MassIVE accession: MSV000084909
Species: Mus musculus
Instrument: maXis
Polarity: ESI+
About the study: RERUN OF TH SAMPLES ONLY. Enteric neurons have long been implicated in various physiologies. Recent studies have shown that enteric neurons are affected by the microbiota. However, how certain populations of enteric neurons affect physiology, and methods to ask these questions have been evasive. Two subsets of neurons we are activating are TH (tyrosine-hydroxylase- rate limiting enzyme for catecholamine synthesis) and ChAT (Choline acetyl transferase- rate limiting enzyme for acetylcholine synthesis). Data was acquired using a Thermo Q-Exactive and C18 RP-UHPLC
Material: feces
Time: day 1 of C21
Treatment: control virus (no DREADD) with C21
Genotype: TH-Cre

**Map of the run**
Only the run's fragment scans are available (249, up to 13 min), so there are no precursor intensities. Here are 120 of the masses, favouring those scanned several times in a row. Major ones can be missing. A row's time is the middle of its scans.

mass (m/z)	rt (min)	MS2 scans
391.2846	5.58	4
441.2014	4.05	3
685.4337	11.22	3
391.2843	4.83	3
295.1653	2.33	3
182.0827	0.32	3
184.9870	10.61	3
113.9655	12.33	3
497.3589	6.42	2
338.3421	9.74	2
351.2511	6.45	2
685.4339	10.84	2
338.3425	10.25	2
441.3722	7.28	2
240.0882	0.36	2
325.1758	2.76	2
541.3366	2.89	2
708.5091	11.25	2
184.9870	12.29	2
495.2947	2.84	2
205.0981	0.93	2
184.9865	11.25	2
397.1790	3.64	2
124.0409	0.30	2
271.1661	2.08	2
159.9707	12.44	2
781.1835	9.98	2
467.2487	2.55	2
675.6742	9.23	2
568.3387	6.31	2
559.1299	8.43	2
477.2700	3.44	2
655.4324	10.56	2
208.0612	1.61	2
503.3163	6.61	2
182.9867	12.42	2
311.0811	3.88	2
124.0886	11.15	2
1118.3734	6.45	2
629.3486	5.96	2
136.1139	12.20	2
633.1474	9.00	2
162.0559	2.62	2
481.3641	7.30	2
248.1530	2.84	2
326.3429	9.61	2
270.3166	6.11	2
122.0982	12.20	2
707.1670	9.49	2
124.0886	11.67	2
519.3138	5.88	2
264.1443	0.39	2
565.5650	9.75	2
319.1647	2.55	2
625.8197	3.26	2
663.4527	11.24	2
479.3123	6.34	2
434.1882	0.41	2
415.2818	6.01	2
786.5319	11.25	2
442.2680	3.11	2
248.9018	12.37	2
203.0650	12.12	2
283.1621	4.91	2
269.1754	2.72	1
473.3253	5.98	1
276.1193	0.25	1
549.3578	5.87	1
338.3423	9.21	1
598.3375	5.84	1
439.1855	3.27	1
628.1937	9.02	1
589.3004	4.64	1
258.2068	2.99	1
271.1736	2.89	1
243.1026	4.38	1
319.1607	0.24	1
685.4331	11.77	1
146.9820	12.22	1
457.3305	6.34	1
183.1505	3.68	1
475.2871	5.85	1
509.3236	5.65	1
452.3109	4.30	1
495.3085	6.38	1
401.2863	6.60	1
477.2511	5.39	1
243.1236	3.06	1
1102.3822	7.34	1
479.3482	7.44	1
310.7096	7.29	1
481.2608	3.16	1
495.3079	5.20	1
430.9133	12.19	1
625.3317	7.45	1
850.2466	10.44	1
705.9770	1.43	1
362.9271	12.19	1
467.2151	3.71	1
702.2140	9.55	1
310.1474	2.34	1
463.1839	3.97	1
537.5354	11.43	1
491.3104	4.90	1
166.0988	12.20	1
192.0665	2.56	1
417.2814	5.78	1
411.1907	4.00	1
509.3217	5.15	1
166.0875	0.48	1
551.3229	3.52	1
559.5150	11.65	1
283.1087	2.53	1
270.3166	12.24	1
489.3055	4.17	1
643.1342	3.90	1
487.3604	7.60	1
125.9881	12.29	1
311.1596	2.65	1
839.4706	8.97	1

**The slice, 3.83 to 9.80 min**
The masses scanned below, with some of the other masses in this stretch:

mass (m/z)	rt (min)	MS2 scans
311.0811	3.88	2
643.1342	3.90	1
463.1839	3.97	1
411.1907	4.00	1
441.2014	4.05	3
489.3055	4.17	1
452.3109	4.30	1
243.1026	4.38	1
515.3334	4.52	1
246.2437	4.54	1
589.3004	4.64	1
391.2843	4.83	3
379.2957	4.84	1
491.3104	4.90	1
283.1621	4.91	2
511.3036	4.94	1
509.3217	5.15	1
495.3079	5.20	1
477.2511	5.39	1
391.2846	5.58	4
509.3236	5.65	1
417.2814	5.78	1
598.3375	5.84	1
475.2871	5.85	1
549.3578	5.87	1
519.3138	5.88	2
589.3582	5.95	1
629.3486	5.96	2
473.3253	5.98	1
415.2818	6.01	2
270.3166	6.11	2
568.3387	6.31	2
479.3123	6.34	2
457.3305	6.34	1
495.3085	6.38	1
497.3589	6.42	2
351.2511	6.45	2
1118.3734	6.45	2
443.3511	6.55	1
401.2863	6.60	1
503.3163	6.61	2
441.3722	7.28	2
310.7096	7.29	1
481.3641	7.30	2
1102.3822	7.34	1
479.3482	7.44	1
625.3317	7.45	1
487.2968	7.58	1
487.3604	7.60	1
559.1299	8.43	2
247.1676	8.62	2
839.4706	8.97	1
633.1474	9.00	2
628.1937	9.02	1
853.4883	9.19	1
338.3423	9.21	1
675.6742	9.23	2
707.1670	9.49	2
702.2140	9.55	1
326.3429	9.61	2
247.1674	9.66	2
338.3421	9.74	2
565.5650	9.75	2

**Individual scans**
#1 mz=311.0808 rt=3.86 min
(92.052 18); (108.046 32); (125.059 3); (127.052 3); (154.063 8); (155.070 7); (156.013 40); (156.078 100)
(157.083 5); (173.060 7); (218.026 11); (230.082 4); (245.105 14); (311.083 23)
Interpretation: Likely Sulfadimethoxine, COc1cc(NS(=O)(=O)c2ccc(N)cc2)nc(OC)n1 (C12H14N4O4S, [M+H]+). Confidence 0.79. Likely class: Benzene and substituted derivatives.
Chance of each structure for C12H14N4O4S [M+H]+:
Sulfadimethoxine, COc1cc(NS(=O)(=O)c2ccc(N)cc2)nc(OC)n1, p=0.79
sulphamoprine, COc1cc(OC)nc(NS(=O)(=O)c2ccc(N)cc2)n1, p=0.09
Sulfadoxine, COc1ncnc(NS(=O)(=O)c2ccc(N)cc2)c1OC, p=0.05
none of these, p=0.07

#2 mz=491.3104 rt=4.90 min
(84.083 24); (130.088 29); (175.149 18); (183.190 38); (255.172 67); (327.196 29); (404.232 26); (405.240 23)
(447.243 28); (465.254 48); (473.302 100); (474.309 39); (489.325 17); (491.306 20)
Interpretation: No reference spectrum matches. No confident formula. Neutral losses: H2O to 473.302. Fragments with one fitting formula: 84.083 C5H10N+.

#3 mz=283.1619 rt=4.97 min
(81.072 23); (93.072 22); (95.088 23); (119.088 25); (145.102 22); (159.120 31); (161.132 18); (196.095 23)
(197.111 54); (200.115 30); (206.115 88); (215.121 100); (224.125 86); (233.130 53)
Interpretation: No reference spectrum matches. No confident formula. Fragments with one fitting formula: 95.088 C7H11+, 93.072 C7H9+, 81.072 C6H9+.

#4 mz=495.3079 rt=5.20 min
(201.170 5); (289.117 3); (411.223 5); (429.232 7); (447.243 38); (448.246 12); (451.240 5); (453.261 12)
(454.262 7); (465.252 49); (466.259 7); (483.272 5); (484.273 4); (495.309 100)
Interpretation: The ion is C29H44NaO5+. Another ion of the same compound would help confirm this.

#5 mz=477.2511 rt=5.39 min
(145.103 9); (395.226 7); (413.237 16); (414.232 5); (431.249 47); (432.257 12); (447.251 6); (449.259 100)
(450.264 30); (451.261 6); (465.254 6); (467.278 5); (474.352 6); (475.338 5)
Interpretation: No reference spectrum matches. No confident formula. Neutral losses: CO to 449.259, CH2O2 to 431.249, CH2O2 + H2O to 413.237.

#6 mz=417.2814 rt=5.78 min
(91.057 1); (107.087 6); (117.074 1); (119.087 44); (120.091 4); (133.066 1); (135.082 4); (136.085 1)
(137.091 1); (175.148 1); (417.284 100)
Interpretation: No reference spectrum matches. No confident formula. Fragments with one fitting formula: 119.087 C9H11+, 107.087 C8H11+.

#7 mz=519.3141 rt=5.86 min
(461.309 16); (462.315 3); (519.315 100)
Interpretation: Best ion formula, uncertain: C24H48NaO10+. A better scan would help confirm this.

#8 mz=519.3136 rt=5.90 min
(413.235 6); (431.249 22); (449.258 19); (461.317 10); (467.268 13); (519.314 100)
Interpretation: Best ion formula, uncertain: C24H48NaO10+. A better scan would help confirm this. Confidence 0.82.

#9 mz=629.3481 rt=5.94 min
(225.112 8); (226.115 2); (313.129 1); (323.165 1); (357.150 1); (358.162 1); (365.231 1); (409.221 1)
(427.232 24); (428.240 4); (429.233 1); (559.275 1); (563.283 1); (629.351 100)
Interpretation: Best ion formula, uncertain: C30H54NaO12+. Confidence 0.76.

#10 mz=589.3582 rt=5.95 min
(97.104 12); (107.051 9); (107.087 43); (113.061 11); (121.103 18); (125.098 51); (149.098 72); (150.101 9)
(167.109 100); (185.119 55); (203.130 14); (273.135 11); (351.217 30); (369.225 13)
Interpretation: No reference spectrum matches. No confident formula. Fragments with one fitting formula: 121.103 C9H13+, 107.087 C8H11+, 97.104 C7H13+.

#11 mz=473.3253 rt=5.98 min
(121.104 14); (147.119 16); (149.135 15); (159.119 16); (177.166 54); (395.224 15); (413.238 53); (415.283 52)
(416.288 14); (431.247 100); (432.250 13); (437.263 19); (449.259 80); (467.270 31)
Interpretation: Best ion formula, uncertain: C29H45O5+. A better scan would help confirm this. Much of the strong signal is not assigned to this ion.

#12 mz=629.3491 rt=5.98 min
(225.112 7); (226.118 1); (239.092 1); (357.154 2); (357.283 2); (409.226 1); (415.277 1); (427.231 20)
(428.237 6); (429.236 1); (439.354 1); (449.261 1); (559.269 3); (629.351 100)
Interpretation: Best ion formula, uncertain: C30H54NaO12+. Confidence 0.76.

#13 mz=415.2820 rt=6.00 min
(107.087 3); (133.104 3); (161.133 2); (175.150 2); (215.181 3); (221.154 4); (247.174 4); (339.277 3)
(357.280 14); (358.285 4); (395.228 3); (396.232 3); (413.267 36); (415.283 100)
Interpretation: The ion is C24H40NaO4+.

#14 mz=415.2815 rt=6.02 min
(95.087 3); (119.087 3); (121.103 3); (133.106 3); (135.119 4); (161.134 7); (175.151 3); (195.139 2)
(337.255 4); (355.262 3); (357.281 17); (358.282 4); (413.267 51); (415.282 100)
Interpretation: The ion is C24H40NaO4+.

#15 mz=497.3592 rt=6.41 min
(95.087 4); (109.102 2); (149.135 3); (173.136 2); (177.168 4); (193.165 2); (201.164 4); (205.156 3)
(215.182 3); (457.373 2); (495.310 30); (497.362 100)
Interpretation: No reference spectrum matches. No confident formula. Fragments with one fitting formula: 149.135 C11H17+, 95.087 C7H11+.

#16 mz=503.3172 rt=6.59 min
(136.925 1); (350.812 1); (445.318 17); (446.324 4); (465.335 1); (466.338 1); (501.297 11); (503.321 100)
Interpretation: C24H48NaO9+; most likely C24H48O9 as [M+Na]+. No structure assigned. A better scan would help confirm this. Confidence 0.74.
Chance of each structure for C24H48O9 [M+Na]+:
CCCCCCCCCCOCCOCCOCCOCCOCCOCCOCC(=O)O, p=0.33
none of these, p=0.67

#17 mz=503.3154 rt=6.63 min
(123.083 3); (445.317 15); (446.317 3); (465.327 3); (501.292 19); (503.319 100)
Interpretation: Best ion formula, uncertain: C24H48NaO9+. A better scan would help confirm this.

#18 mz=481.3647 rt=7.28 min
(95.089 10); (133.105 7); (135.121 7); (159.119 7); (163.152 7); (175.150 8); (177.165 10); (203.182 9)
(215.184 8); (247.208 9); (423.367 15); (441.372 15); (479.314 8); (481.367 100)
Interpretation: C30H50NaO3+; most likely C30H50O3 as [M+Na]+. No structure assigned. Confidence 0.84.

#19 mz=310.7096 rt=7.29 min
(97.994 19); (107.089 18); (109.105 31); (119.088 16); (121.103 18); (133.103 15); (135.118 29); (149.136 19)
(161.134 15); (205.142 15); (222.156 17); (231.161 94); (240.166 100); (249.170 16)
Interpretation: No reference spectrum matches. No confident formula.

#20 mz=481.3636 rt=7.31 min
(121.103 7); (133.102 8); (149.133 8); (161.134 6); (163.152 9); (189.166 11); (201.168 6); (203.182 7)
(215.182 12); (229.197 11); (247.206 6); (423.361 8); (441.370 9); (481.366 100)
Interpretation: C30H50NaO3+; most likely C30H50O3 as [M+Na]+. No structure assigned. A better scan would help confirm this. Confidence 0.81.

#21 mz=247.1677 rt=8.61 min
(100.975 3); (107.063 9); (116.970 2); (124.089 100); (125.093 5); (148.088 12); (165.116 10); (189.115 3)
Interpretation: Best ion formula, uncertain: C12H19N6+. Confidence 0.74.

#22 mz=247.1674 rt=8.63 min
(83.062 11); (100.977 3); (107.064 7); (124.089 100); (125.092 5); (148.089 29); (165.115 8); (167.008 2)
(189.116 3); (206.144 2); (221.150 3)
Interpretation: Best ion formula, uncertain: C12H19N6+. Confidence 0.74.

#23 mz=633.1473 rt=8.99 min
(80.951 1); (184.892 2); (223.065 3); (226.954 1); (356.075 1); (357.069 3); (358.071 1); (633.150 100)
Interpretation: Best ion formula, uncertain: C27H30NaO16+. A better scan would help confirm this. Confidence 0.70.

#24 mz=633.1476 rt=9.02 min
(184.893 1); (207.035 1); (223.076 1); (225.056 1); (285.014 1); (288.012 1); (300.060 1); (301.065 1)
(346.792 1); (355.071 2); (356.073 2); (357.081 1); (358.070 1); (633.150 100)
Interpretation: Best ion formula, uncertain: C27H30NaO16+. A better scan would help confirm this. Confidence 0.73.

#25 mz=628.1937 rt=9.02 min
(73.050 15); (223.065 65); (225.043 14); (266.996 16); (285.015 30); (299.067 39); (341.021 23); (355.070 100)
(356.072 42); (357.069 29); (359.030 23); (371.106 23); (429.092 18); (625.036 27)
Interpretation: Reads as siloxane background ion. Confidence 0.95.

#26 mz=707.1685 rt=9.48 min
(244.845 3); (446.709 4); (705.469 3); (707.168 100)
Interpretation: Reads as siloxane background ion. A better scan would help confirm this. Confidence 0.93.

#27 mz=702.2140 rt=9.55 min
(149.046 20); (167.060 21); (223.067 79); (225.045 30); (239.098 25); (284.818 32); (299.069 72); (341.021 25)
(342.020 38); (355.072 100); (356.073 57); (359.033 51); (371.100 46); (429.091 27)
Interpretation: Reads as siloxane background ion. Confidence 0.95.

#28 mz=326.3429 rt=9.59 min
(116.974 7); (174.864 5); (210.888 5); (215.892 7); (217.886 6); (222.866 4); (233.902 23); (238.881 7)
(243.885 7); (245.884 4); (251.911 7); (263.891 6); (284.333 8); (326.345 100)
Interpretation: Best ion formula, uncertain: C21H44NO+. A better scan would help confirm this.

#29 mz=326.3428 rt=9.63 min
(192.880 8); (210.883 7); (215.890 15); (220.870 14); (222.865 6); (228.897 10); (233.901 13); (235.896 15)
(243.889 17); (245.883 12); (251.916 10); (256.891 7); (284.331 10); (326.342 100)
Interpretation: Best ion formula, uncertain: C21H44NO+. A better scan would help confirm this.

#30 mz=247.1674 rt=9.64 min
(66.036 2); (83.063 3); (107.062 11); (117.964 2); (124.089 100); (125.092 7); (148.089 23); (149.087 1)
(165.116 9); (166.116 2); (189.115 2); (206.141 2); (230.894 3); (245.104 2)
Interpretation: Best ion formula, uncertain: C12H19N6+. Confidence 0.74.

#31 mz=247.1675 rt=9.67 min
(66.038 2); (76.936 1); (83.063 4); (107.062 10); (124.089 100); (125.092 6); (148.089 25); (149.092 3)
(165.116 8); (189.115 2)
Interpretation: Best ion formula, uncertain: C12H19N6+. Confidence 0.74.

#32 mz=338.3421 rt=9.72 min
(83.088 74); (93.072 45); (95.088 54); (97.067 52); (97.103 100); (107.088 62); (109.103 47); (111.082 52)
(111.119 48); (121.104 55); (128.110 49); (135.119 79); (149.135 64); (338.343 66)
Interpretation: C22H44NO+; most likely C22H43NO as [M+H]+. No structure assigned. Confidence 0.97.

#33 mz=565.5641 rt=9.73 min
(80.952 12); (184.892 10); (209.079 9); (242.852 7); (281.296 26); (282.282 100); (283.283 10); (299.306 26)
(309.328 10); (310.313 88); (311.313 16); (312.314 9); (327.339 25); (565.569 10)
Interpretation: Likely N-[2-(hexadecanoylamino)ethyl]octadecanamide, CCCCCCCCCCCCCCCCCC(=O)NCCNC(=O)CCCCCCCCCCCCCCC or a close isomer (C36H72N2O2, [M+H]+). Confidence 0.73.

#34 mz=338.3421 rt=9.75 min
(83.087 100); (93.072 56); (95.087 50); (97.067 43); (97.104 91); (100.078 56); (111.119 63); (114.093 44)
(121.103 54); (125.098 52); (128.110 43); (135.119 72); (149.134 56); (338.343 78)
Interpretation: Tentatively the lipid FA 22:1 amide (C22H43NO, [M+H]+). Confidence 0.52.

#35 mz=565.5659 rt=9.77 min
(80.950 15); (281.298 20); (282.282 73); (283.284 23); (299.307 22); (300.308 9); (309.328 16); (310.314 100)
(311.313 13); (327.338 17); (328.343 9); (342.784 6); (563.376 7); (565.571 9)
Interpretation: Likely N-[2-(hexadecanoylamino)ethyl]octadecanamide, CCCCCCCCCCCCCCCCCC(=O)NCCNC(=O)CCCCCCCCCCCCCCC or a close isomer (C36H72N2O2, [M+H]+). Confidence 0.72.

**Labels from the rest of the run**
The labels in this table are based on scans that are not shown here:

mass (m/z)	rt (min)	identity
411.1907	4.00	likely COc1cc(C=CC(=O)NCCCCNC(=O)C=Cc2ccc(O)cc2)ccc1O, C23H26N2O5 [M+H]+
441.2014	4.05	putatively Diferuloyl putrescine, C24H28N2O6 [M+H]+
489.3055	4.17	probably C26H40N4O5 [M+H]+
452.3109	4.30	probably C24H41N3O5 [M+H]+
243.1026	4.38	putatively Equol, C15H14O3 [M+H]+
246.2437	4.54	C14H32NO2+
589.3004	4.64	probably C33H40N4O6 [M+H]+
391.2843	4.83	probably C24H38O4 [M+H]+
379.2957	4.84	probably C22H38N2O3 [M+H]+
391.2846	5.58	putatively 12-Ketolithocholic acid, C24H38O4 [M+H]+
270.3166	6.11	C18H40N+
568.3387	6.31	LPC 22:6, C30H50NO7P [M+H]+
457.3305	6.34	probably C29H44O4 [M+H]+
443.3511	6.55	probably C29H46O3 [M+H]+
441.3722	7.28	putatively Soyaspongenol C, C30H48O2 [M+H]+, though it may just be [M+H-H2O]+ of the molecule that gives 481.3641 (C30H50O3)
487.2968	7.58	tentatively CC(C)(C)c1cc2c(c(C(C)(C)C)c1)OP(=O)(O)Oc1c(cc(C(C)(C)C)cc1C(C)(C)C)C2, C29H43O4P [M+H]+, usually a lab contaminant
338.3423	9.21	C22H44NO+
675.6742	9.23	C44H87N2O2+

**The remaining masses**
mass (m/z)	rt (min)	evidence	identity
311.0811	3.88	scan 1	likely Sulfadimethoxine, C12H14N4O4S [M+H]+, often an added standard
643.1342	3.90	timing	probably [2M+Na]+ of the molecule that gives 311.0811 (likely Sulfadimethoxine), often an added standard
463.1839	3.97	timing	probably [M+Na]+ of the molecule that gives 441.2014 (putatively Diferuloyl putrescine)
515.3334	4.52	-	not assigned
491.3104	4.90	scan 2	not assigned
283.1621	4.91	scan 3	not assigned
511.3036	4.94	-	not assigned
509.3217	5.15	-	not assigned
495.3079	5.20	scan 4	probably C29H44NaO5+
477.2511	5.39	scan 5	not assigned
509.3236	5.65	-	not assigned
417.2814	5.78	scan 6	not assigned
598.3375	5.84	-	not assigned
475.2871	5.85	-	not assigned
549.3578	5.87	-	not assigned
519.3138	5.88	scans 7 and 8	tentatively C24H48NaO10+
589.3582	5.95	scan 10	not assigned
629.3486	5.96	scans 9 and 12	tentatively C30H54NaO12+
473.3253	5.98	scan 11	tentatively C29H45O5+ (the spectrum may be mixed)
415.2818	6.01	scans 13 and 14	probably C24H40NaO4+
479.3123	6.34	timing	probably [M+Na]+ of the molecule that gives 457.3305 (C29H44O4)
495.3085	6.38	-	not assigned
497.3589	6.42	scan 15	not assigned
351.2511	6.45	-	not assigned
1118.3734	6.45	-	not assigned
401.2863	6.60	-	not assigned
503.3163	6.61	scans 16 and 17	probably C24H48O9 [M+Na]+
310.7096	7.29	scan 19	not assigned
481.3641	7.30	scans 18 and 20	probably C30H50O3 [M+Na]+
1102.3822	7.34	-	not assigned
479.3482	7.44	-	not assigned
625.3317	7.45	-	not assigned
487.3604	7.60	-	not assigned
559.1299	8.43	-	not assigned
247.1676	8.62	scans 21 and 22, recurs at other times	tentatively C12H19N6+ (perhaps background, or a peak's tail)
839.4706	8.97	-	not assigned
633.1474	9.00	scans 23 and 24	tentatively C27H30NaO16+
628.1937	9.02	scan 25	probably a siloxane background ion
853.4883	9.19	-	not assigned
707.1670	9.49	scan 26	probably a siloxane background ion
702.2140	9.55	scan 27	probably a siloxane background ion
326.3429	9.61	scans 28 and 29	tentatively C21H44NO+
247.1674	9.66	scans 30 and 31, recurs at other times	tentatively C12H19N6+ (perhaps background, or a peak's tail)
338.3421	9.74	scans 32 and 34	tentatively FA 22:1 amide, C22H43NO [M+H]+, usually a lab contaminant
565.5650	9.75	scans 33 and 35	likely N-[2-(hexadecanoylamino)ethyl]octadecanamide or an isomer, C36H72N2O2 [M+H]+, usually a lab contaminant

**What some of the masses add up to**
- At 3.88 min, 2 masses probably come from one molecule, likely Sulfadimethoxine (C12H14N4O4S), often an added standard: 311.0811 [M+H]+ and 643.1342 [2M+Na]+.
- At 4.05 min, 2 masses probably come from one molecule, putatively Diferuloyl putrescine (C24H28N2O6): 441.2014 [M+H]+ and 463.1839 [M+Na]+.
- At 6.34 min, 2 masses probably come from one molecule, C29H44O4: 457.3305 [M+H]+ and 479.3123 [M+Na]+.